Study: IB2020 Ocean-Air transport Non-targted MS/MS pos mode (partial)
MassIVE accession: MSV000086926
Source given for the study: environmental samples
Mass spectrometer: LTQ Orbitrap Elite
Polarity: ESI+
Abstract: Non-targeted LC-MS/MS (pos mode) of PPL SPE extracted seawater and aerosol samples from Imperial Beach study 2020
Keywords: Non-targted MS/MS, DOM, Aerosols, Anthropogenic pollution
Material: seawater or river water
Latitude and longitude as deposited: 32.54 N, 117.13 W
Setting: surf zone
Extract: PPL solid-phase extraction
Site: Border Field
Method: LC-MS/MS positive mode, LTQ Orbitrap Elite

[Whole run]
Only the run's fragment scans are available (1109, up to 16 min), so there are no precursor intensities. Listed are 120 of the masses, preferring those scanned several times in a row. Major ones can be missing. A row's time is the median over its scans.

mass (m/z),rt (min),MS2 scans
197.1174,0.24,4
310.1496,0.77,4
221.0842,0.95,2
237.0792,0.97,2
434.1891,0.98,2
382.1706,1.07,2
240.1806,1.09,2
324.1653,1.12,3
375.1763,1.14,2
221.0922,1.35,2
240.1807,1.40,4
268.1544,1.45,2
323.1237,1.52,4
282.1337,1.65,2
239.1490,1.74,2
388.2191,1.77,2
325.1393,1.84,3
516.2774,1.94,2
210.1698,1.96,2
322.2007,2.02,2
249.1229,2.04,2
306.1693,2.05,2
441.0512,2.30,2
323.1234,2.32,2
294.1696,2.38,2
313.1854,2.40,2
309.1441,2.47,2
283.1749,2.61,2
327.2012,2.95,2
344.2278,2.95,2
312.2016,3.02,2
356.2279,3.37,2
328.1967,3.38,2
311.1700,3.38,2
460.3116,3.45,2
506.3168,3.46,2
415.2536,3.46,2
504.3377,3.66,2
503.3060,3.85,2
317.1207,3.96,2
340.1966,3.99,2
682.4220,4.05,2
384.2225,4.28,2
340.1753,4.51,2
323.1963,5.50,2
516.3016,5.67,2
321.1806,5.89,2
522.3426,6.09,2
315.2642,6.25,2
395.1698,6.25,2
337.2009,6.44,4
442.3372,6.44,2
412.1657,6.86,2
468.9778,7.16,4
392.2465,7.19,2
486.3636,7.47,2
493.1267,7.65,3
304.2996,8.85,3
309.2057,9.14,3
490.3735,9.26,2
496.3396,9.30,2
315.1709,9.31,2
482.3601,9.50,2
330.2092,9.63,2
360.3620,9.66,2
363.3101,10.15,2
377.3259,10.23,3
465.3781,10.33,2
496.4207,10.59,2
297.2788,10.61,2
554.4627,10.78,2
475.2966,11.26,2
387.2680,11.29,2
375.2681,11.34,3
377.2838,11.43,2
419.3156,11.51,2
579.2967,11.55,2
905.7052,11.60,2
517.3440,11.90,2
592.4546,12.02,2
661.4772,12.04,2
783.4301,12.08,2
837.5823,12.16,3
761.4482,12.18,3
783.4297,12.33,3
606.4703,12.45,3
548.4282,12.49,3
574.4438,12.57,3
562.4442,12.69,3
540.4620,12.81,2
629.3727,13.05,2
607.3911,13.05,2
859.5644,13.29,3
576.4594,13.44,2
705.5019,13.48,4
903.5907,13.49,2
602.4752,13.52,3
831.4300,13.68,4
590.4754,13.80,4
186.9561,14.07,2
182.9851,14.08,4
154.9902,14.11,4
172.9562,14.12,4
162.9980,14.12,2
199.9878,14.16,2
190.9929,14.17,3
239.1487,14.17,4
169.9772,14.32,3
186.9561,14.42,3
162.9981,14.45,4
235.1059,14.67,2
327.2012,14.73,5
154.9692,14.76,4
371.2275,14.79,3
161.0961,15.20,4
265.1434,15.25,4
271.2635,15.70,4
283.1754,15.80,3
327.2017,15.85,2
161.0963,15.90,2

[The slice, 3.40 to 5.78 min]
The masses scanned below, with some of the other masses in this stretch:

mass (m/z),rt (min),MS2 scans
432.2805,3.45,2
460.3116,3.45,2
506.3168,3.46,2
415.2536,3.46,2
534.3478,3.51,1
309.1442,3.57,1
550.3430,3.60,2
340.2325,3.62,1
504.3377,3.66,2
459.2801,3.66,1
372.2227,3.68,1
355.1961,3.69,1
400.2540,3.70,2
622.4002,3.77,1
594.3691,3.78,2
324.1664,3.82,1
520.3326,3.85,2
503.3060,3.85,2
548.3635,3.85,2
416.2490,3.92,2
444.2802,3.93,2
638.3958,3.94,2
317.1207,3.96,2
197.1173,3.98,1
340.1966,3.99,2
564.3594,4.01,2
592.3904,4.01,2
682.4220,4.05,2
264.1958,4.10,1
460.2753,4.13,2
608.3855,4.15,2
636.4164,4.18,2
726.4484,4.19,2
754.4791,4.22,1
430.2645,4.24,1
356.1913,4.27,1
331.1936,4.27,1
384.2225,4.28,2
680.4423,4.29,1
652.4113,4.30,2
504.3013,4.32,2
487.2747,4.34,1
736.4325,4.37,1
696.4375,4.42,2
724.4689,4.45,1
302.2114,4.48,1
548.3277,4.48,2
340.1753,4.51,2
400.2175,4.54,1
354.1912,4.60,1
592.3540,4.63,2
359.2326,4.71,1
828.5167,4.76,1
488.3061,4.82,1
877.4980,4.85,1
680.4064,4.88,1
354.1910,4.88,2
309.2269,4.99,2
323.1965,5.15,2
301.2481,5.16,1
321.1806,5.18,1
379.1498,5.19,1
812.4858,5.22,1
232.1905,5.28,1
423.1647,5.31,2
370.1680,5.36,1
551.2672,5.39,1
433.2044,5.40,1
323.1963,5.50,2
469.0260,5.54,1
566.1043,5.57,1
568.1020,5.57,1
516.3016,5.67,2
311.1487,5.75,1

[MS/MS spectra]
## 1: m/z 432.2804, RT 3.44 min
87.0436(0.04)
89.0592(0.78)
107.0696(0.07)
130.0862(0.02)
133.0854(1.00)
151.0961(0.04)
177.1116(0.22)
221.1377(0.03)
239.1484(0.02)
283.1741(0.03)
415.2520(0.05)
[M+NH4]+ of C18H38O10, probably Nonaethylene glycol, OCCOCCOCCOCCOCCOCCOCCOCCOCCO.
Peaks:
87.0436 = C4H7O2+
89.0592 = C4H9O2+
107.0696 = C4H11O3+
133.0854 = C6H13O3+
177.1116 = C8H17O4+
415.2520 = C18H39O10+ (NH3 lost)
Possible structures for C18H38O10 [M+NH4]+ (probability):
Nonaethylene glycol, OCCOCCOCCOCCOCCOCCOCCOCCOCCO, p=88%
other, p=12%

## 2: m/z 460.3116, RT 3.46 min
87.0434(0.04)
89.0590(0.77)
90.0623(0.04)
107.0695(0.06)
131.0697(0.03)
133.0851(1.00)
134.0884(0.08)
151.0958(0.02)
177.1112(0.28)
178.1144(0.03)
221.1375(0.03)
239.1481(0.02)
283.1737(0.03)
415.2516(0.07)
Tentatively PEG-10EO, CCOCCOCCOCCOCCOCCOCCOCCOCCOCCO (C20H42O10, [M+NH4]+). Likely class: Organooxygen compounds.
Peaks:
87.0434 = C4H7O2+
89.0590 = C4H9O2+
107.0695 = C4H11O3+
133.0851 = C6H13O3+
177.1112 = C8H17O4+
415.2516 = C18H39O10+ (C2H7N lost)
Possible structures for C20H42O10 [M+NH4]+ (probability):
PEG-10EO, CCOCCOCCOCCOCCOCCOCCOCCOCCOCCO, p=55%
other, p=45%

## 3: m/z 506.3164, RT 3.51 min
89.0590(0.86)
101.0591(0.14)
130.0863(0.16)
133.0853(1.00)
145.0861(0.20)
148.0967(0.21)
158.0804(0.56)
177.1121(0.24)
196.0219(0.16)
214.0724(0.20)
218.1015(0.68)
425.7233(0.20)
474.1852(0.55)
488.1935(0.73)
Best ion formula, uncertain: C21H48NO12+. This ion alone may not settle the call.
Peaks:
89.0590 = C4H9O2+
101.0591 = C5H9O2+
130.0863 = C6H12NO2+
133.0853 = C6H13O3+
145.0861 = C7H13O3+
148.0967 = C6H14NO3+
158.0804 = C7H12NO3+
177.1121 = C8H17O4+
218.1015 = C9H16NO5+

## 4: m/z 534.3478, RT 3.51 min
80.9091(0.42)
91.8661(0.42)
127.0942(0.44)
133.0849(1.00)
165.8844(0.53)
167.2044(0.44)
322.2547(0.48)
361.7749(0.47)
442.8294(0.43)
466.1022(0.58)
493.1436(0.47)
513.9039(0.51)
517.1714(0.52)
The ion is C23H52NO12+. This scan alone may not settle the call.

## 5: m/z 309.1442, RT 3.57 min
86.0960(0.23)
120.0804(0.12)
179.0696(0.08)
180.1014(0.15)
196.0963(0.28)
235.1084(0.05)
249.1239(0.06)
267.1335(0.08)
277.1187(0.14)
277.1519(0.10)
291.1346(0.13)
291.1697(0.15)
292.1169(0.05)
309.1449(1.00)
The ion is C15H21N2O5+. This scan alone may not settle the call.
Peaks:
86.0960 = C5H12N+
120.0804 = C8H10N+ (C7H11NO5 lost)
179.0696 = C10H11O3+ (C5H10N2O2 lost)
180.1014 = C10H14NO2+ (C5H7NO3 lost)
196.0963 = C10H14NO3+ (C5H7NO2 lost)
267.1335 = C13H19N2O4+ (C2H2O lost)
292.1169 = C15H18NO5+ (NH3 lost)
309.1449 = precursor

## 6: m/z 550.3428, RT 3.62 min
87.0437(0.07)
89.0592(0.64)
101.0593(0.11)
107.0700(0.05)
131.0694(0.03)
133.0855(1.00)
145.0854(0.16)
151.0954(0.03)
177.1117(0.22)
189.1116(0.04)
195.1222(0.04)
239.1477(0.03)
[M+NH4]+ of C23H48O13; a weak lead is OCCOCCOCCOCC(COCCOCCO)(COCCOCCO)COCCOCCO or something close to it.
Peaks:
87.0437 = C4H7O2+
89.0592 = C4H9O2+
101.0593 = C5H9O2+
107.0700 = C4H11O3+
133.0855 = C6H13O3+
145.0854 = C7H13O3+
177.1117 = C8H17O4+
189.1116 = C9H17O4+

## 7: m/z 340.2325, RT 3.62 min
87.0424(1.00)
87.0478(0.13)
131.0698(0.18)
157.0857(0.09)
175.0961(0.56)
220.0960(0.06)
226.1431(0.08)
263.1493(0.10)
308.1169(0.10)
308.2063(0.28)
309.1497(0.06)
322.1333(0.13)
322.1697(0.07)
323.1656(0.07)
Best ion formula, uncertain: C15H34NO7+. This scan alone may not settle the call.

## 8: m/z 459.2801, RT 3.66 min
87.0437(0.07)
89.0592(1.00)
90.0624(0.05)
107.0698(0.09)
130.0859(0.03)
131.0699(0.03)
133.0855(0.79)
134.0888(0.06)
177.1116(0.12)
Tentatively decaethylene glycol, OCCOCCOCCOCCOCCOCCOCCOCCOCCOCCO (C20H42O11, [M+H]+).
Peaks:
87.0437 = C4H7O2+
89.0592 = C4H9O2+
107.0698 = C4H11O3+
133.0855 = C6H13O3+
177.1116 = C8H17O4+
Possible structures for C20H42O11 [M+H]+ (probability):
decaethylene glycol, OCCOCCOCCOCCOCCOCCOCCOCCOCCOCCO, p=70%
other, p=30%

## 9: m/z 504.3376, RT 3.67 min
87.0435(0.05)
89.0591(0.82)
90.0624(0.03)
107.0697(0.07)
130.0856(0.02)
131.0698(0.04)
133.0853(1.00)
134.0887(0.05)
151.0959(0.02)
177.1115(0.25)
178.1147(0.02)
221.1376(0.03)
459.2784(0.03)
Tentatively CCOCCOCCOCCOCCOCCOCCOCCOCCOCCOCCO (C22H46O11, [M+NH4]+).
Peaks:
87.0435 = C4H7O2+
89.0591 = C4H9O2+
107.0697 = C4H11O3+
133.0853 = C6H13O3+
177.1115 = C8H17O4+
Possible structures for C22H46O11 [M+NH4]+ (probability):
CCOCCOCCOCCOCCOCCOCCOCCOCCOCCOCCO, p=64%
OCCOCCOCCOCCOCCCCOCCOCCOCCOCCOCCO, p=3%
other, p=33%

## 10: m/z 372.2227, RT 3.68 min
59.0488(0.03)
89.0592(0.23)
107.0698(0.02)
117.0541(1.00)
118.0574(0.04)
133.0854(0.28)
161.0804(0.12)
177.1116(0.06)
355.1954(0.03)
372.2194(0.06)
[M+NH4]+ of C15H30O9, probably COC(=O)COCCOCCOCCOCCOCCOCCO.
Peaks:
89.0592 = C4H9O2+
117.0541 = C5H9O3+
133.0854 = C6H13O3+
161.0804 = C7H13O4+
177.1116 = C8H17O4+ (C7H17NO5 lost)
372.2194 = precursor
Possible structures for C15H30O9 [M+NH4]+ (probability):
COC(=O)COCCOCCOCCOCCOCCOCCO, p=73%
O=C(O)CCOCCOCCOCCOCCOCCOCCO, p=5%
other, p=22%

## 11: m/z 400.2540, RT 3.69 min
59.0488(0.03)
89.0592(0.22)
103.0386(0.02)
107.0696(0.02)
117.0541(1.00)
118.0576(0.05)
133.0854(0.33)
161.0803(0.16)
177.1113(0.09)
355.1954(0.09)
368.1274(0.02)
Likely formula C17H34O9 ([M+NH4]+, ion C17H38NO9+).
Peaks:
89.0592 = C4H9O2+
117.0541 = C5H9O3+
133.0854 = C6H13O3+
161.0803 = C7H13O4+
177.1113 = C8H17O4+
355.1954 = C15H31O9+ (C2H7N lost)
Possible structures for C17H34O9 [M+NH4]+ (probability):
CCOCCOCCOCCOCCOCCOCCOCC(=O)OC, p=50%
CCOC(=O)CCOCCOCCOCCOCCOCCOCCO, p=14%
other, p=36%

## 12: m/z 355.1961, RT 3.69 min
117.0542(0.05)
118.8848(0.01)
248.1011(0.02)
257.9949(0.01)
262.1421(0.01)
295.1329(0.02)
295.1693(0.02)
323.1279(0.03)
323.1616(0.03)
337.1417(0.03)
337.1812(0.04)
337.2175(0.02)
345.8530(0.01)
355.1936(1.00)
Elutes with scan 10, and the two masses fit one molecule, C15H30O9, as [M+NH4]+ there and [M+H]+ here. The ion is then C15H31O9+.

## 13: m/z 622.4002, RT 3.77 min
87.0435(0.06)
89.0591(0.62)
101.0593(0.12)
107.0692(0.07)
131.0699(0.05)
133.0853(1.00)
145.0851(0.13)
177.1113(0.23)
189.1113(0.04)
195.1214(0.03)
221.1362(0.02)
Likely formula C27H56O14 ([M+NH4]+, ion C27H60NO14+).
Peaks:
87.0435 = C4H7O2+
89.0591 = C4H9O2+
101.0593 = C5H9O2+
107.0692 = C4H11O3+
131.0699 = C6H11O3+
133.0853 = C6H13O3+
145.0851 = C7H13O3+
177.1113 = C8H17O4+
Possible structures for C27H56O14 [M+NH4]+ (probability):
COCCOCCOCCOCCOCCOCCOCCOCCOCCOCCOCCOCCOCCO, p=24%
OCCOCCOCCOCCOCCOCCOCCCOCCOCCOCCOCCOCCOCCO (in silico), p=4%
CC(COCCOCCOCCOCCOCCOCCO)OCCOCCOCCOCCOCCOCCO (in silico), p=3%
CC(O)COCCOCCOCCOCCOCCOCCOCCOCCOCCOCCOCCOCCO (in silico), p=3%
other, p=66%

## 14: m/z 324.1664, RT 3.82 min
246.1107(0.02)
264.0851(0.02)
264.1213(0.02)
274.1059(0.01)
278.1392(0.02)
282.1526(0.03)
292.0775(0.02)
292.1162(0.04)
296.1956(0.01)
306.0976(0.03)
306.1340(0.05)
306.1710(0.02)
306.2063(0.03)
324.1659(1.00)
Likely metal adduct ion.

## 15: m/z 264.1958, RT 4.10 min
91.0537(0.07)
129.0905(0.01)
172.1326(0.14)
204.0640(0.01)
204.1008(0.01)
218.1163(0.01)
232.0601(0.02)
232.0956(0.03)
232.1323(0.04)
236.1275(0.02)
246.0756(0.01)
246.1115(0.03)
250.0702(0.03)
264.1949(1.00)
Best ion formula, uncertain: C16H26NO2+.
Peaks:
91.0537 = C7H7+ (C9H19NO2 lost)
129.0905 = C7H13O2+ (C9H13N lost)
172.1326 = C9H18NO2+ (C7H8 lost)
264.1949 = precursor

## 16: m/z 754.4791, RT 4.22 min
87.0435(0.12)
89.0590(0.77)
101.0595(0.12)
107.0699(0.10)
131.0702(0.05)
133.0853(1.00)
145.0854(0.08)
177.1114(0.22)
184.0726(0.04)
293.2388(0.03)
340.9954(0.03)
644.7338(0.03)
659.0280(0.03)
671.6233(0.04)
[M+NH4]+ of C33H68O17; a weak lead is OCCCOCCOCCOCCOCCOCCOCCOCCOCCOCCOCCOCCOCCOCCOCCOCCO or something close to it.
Peaks:
87.0435 = C4H7O2+
89.0590 = C4H9O2+
101.0595 = C5H9O2+
107.0699 = C4H11O3+
131.0702 = C6H11O3+
133.0853 = C6H13O3+
145.0854 = C7H13O3+
177.1114 = C8H17O4+

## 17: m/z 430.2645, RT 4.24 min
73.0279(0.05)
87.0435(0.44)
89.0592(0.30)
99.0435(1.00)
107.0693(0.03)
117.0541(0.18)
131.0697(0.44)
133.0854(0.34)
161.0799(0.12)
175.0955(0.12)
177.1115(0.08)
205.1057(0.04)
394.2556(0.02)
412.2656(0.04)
[M+NH4]+ of C18H36O10; a weak lead is COC(=O)CCOCCOCCOCCOCCOCCOCCOCCO or something close to it.
Peaks:
73.0279 = C3H5O2+
87.0435 = C4H7O2+
89.0592 = C4H9O2+
99.0435 = C5H7O2+
117.0541 = C5H9O3+
131.0697 = C6H11O3+
133.0854 = C6H13O3+
161.0799 = C7H13O4+
175.0955 = C8H15O4+
177.1115 = C8H17O4+
Possible structures for C18H36O10 [M+NH4]+ (probability):
COC(=O)CCOCCOCCOCCOCCOCCOCCOCCO, p=27%
other, p=73%

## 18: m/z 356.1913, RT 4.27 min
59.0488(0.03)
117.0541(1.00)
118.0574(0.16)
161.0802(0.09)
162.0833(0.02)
Tentatively COC(=O)COCCOCCOCCOCCOCC(=O)OC (C14H26O9, [M+NH4]+). Likely class: Carboxylic acids and derivatives.
Peaks:
117.0541 = C5H9O3+
161.0802 = C7H13O4+ (C7H17NO5 lost)
Possible structures for C14H26O9 [M+NH4]+ (probability):
COC(=O)COCCOCCOCCOCCOCC(=O)OC, p=63%
O=C(O)CCOCCOCCOCCOCCOCCC(=O)O, p=9%
other, p=28%

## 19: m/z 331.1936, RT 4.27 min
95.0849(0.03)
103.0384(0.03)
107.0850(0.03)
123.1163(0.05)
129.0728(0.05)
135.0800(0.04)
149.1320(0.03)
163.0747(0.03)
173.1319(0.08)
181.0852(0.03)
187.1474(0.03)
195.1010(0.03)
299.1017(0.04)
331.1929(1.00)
Candidate ion formulas, none certain: C17H31O4S+ 0.64. If right, neutral C17H30O4S, [M+H]+. If C17H31O4S+: fragment formulas: 195.1010 C11H15O3+, 187.1474 C14H19+, 181.0852 C10H13O3+, 173.1319 C13H17+, 163.0747 C10H11O2+, 149.1320 C11H17+, 135.0800 C9H11O+, 129.0728 C7H13S+, 123.1163 C9H15+, 107.0850 C8H11+, 103.0384 C4H7O3+, 95.0849 C7H11+. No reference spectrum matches.

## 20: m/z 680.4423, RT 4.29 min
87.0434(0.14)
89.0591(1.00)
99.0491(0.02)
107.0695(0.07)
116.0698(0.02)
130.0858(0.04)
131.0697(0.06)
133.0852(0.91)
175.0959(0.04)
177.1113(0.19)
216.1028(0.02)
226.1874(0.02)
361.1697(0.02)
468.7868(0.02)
Likely formula C30H62O15 ([M+NH4]+, ion C30H66NO15+).
Peaks:
87.0434 = C4H7O2+
89.0591 = C4H9O2+
107.0695 = C4H11O3+
131.0697 = C6H11O3+
133.0852 = C6H13O3+
175.0959 = C8H15O4+
177.1113 = C8H17O4+
Possible structures for C30H62O15 [M+NH4]+ (probability):
CCOCCOCCOCCOCCOCCOCCOCCOCCOCCOCCOCCOCCOCCOCCO, p=43%
OCCOCCOCCOCCOCCOCCOCCCCOCCOCCOCCOCCOCCOCCOCCO, p=17%
other, p=40%

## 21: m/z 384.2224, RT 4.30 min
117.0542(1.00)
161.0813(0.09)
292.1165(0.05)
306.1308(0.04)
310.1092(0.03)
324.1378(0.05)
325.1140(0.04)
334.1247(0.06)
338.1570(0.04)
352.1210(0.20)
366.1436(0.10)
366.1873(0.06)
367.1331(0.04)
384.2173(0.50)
Tentatively CCOC(=O)CCOCCOCCOCCOCCOCC(=O)OC (C16H30O9, [M+NH4]+). This scan alone may not settle the call.
Peaks:
117.0542 = C5H9O3+
384.2173 = precursor
Possible structures for C16H30O9 [M+NH4]+ (probability):
CCOC(=O)CCOCCOCCOCCOCCOCC(=O)OC, p=60%
other, p=40%

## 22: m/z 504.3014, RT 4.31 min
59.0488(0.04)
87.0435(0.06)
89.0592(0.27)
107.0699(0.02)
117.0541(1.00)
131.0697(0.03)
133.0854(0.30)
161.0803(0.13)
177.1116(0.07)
[M+NH4]+ of C21H42O12, probably COC(=O)COCCOCCOCCOCCOCCOCCOCCOCCOCCO.
Peaks:
87.0435 = C4H7O2+
89.0592 = C4H9O2+
117.0541 = C5H9O3+
133.0854 = C6H13O3+
161.0803 = C7H13O4+
177.1116 = C8H17O4+
Possible structures for C21H42O12 [M+NH4]+ (probability):
COC(=O)COCCOCCOCCOCCOCCOCCOCCOCCOCCO, p=79%
other, p=21%

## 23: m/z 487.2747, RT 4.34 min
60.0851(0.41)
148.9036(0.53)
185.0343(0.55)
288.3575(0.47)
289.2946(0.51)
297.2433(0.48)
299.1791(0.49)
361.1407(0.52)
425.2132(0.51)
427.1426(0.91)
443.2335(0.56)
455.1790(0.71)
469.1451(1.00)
The ion is C21H43O12+. This scan alone may not settle the call.

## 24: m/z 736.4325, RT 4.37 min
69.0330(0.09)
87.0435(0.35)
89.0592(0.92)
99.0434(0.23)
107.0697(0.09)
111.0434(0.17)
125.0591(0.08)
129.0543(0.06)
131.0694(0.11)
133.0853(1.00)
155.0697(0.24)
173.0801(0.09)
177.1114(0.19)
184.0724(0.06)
Likely formula C32H62O17 ([M+NH4]+, ion C32H66NO17+).
Peaks:
69.0330 = C4H5O+
87.0435 = C4H7O2+
89.0592 = C4H9O2+
99.0434 = C5H7O2+
107.0697 = C4H11O3+
111.0434 = C6H7O2+
125.0591 = C7H9O2+
129.0543 = C6H9O3+
131.0694 = C6H11O3+
133.0853 = C6H13O3+
155.0697 = C8H11O3+
173.0801 = C8H13O4+
177.1114 = C8H17O4+
Possible structures for C32H62O17 [M+NH4]+ (probability):
OCCOCCOCCOCCOCCOCCOCCOC1COC2C(OCCOCCOCCOCCOCCOCCO)COC12 (in silico), p=12%
other, p=88%

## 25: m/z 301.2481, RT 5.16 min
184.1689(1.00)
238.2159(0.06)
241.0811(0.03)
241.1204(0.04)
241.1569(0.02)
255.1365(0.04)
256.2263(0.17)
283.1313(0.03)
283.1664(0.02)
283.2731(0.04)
Best ion formula, uncertain: C16H33N2O3+.
Peaks:
184.1689 = C11H22NO+ (C5H11NO2 lost)
238.2159 = C15H28NO+ (CH5NO2 lost)
256.2263 = C15H30NO2+ (CH3NO lost)

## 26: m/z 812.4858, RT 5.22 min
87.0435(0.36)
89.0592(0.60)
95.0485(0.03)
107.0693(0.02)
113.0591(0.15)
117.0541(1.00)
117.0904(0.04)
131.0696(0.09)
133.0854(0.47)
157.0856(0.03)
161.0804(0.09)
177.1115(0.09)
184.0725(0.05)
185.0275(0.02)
Tentatively COC(=O)COCCOCCOCCOCCOCCOCCOCCOCCOCCOCCOCCOCCOCCOCCOCCOCCO (C35H70O19, [M+NH4]+). Likely class: Carboxylic acids and derivatives.
Peaks:
87.0435 = C4H7O2+
89.0592 = C4H9O2+
113.0591 = C6H9O2+
117.0541 = C5H9O3+
117.0904 = C6H13O2+
131.0696 = C6H11O3+
133.0854 = C6H13O3+
161.0804 = C7H13O4+
177.1115 = C8H17O4+
Possible structures for C35H70O19 [M+NH4]+ (probability):
COC(=O)COCCOCCOCCOCCOCCOCCOCCOCCOCCOCCOCCOCCOCCOCCOCCOCCO, p=63%
O=C(O)CCOCCOCCOCCOCCOCCOCCOCCOCCOCCOCCOCCOCCOCCOCCOCCOCCO, p=4%
other, p=33%

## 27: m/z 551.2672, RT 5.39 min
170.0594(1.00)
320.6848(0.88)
The ion is C23H44NaO13+. This ion alone may not settle the call.

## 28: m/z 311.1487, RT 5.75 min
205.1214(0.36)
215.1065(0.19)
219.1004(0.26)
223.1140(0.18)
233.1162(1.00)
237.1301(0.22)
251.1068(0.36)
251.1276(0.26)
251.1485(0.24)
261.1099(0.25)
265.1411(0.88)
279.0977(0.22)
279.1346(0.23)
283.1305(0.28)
Likely formula C16H22O6 ([M+H]+, ion C16H23O6+).

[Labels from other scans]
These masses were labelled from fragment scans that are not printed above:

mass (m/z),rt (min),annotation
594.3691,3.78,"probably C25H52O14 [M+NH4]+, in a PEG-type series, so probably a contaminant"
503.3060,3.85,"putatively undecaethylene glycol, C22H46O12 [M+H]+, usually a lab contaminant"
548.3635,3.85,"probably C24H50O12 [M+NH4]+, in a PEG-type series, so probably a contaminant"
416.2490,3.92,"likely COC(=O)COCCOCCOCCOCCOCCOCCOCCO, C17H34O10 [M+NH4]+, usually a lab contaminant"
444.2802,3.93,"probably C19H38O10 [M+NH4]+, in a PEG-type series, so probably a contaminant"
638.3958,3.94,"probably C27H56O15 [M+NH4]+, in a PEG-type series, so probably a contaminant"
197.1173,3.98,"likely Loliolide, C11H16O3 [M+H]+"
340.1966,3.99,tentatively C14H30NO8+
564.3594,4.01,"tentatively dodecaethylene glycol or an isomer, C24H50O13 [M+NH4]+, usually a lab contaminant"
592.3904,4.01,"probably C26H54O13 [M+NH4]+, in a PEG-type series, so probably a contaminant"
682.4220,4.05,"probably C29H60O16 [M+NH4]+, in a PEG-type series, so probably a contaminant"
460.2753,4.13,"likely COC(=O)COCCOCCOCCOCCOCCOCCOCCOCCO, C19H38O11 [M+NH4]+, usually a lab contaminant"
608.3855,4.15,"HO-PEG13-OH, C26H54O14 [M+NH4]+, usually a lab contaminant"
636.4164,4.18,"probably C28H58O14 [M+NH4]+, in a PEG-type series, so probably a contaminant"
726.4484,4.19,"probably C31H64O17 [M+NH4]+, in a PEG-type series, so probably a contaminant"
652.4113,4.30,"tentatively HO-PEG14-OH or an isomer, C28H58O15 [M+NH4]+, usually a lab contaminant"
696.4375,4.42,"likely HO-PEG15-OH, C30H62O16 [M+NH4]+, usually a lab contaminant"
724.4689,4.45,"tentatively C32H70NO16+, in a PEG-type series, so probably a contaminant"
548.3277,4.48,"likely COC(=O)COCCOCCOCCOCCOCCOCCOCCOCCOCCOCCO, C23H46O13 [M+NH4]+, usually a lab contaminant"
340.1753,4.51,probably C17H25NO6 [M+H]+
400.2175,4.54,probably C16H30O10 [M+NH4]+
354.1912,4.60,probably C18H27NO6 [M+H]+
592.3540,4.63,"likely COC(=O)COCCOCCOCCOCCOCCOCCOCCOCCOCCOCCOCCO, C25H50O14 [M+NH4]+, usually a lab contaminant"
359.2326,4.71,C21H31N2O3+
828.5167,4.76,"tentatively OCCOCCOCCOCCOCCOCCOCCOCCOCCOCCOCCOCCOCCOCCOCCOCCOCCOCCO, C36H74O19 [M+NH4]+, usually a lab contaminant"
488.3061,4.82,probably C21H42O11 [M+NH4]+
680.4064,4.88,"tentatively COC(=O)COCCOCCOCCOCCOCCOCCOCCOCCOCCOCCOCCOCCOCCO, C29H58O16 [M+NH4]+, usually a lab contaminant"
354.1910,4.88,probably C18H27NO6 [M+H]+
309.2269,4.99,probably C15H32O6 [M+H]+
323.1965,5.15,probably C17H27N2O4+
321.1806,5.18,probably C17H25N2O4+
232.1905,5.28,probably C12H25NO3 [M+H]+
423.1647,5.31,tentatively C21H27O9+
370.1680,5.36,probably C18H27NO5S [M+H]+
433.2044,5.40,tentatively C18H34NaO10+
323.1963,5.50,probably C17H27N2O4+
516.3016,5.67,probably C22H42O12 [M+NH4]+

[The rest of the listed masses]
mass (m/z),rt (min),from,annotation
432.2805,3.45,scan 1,"likely Nonaethylene glycol, C18H38O10 [M+NH4]+, usually a lab contaminant"
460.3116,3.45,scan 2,"tentatively PEG-10EO, C20H42O10 [M+NH4]+, usually a lab contaminant"
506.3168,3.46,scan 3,"tentatively C21H48NO12+, in a PEG-type series, so probably a contaminant"
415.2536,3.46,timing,"probably [M+H]+ of the molecule that gives 432.2805 (likely Nonaethylene glycol), usually a lab contaminant"
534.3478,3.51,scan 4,probably C23H52NO12+
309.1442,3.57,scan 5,probably C15H21N2O5+
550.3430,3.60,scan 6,"tentatively OCCOCCOCCOCC(COCCOCCO)(COCCOCCO)COCCOCCO or an isomer, C23H48O13 [M+NH4]+, usually a lab contaminant"
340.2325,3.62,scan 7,tentatively C15H34NO7+
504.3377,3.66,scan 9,"tentatively CCOCCOCCOCCOCCOCCOCCOCCOCCOCCOCCO, C22H46O11 [M+NH4]+, usually a lab contaminant"
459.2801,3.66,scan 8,"tentatively decaethylene glycol, C20H42O11 [M+H]+, usually a lab contaminant"
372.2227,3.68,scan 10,"likely COC(=O)COCCOCCOCCOCCOCCOCCO, C15H30O9 [M+NH4]+, usually a lab contaminant"
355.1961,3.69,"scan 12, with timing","probably [M+H]+ of the molecule that gives 372.2227 (likely COC(=O)COCCOCCOCCOCCOCCOCCO), usually a lab contaminant"
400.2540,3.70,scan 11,"probably C17H34O9 [M+NH4]+, in a PEG-type series, so probably a contaminant"
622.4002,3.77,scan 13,probably C27H56O14 [M+NH4]+
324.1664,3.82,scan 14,probably a metal adduct ion
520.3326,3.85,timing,"probably [M+NH4]+ of the molecule that gives 503.3060 (putatively undecaethylene glycol), usually a lab contaminant"
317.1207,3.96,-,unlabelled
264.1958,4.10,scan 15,tentatively C16H26NO2+
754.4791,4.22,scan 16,"tentatively OCCCOCCOCCOCCOCCOCCOCCOCCOCCOCCOCCOCCOCCOCCOCCOCCO or an isomer, C33H68O17 [M+NH4]+, usually a lab contaminant"
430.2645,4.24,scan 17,"tentatively COC(=O)CCOCCOCCOCCOCCOCCOCCOCCO or an isomer, C18H36O10 [M+NH4]+, usually a lab contaminant"
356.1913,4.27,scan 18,"tentatively COC(=O)COCCOCCOCCOCCOCC(=O)OC, C14H26O9 [M+NH4]+, usually a lab contaminant"
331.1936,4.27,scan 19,unlabelled
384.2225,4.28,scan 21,"tentatively CCOC(=O)CCOCCOCCOCCOCCOCC(=O)OC, C16H30O9 [M+NH4]+, usually a lab contaminant"
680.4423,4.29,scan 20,"probably C30H62O15 [M+NH4]+, in a PEG-type series, so probably a contaminant"
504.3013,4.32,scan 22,"likely COC(=O)COCCOCCOCCOCCOCCOCCOCCOCCOCCO, C21H42O12 [M+NH4]+, usually a lab contaminant"
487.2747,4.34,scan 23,probably C21H43O12+
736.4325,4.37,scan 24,probably C32H62O17 [M+NH4]+
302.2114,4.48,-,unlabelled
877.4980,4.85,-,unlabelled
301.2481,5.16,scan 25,tentatively C16H33N2O3+
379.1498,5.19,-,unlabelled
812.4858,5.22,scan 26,"tentatively COC(=O)COCCOCCOCCOCCOCCOCCOCCOCCOCCOCCOCCOCCOCCOCCOCCOCCO, C35H70O19 [M+NH4]+, usually a lab contaminant"
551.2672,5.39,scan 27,probably C23H44NaO13+
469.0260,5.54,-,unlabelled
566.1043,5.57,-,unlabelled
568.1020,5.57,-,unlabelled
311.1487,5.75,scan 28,probably C16H22O6 [M+H]+

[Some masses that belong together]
- At 3.45 min, 2 masses probably come from one molecule, likely Nonaethylene glycol (C18H38O10), usually a lab contaminant: 432.2805 [M+NH4]+ and 415.2536 [M+H]+.
- At 3.68 min, 2 masses probably come from one molecule, likely COC(=O)COCCOCCOCCOCCOCCOCCO (C15H30O9), usually a lab contaminant: 372.2227 [M+NH4]+ and 355.1961 [M+H]+.
- At 3.85 min, 2 masses probably come from one molecule, putatively undecaethylene glycol (C22H46O12), usually a lab contaminant: 503.3060 [M+H]+ and 520.3326 [M+NH4]+.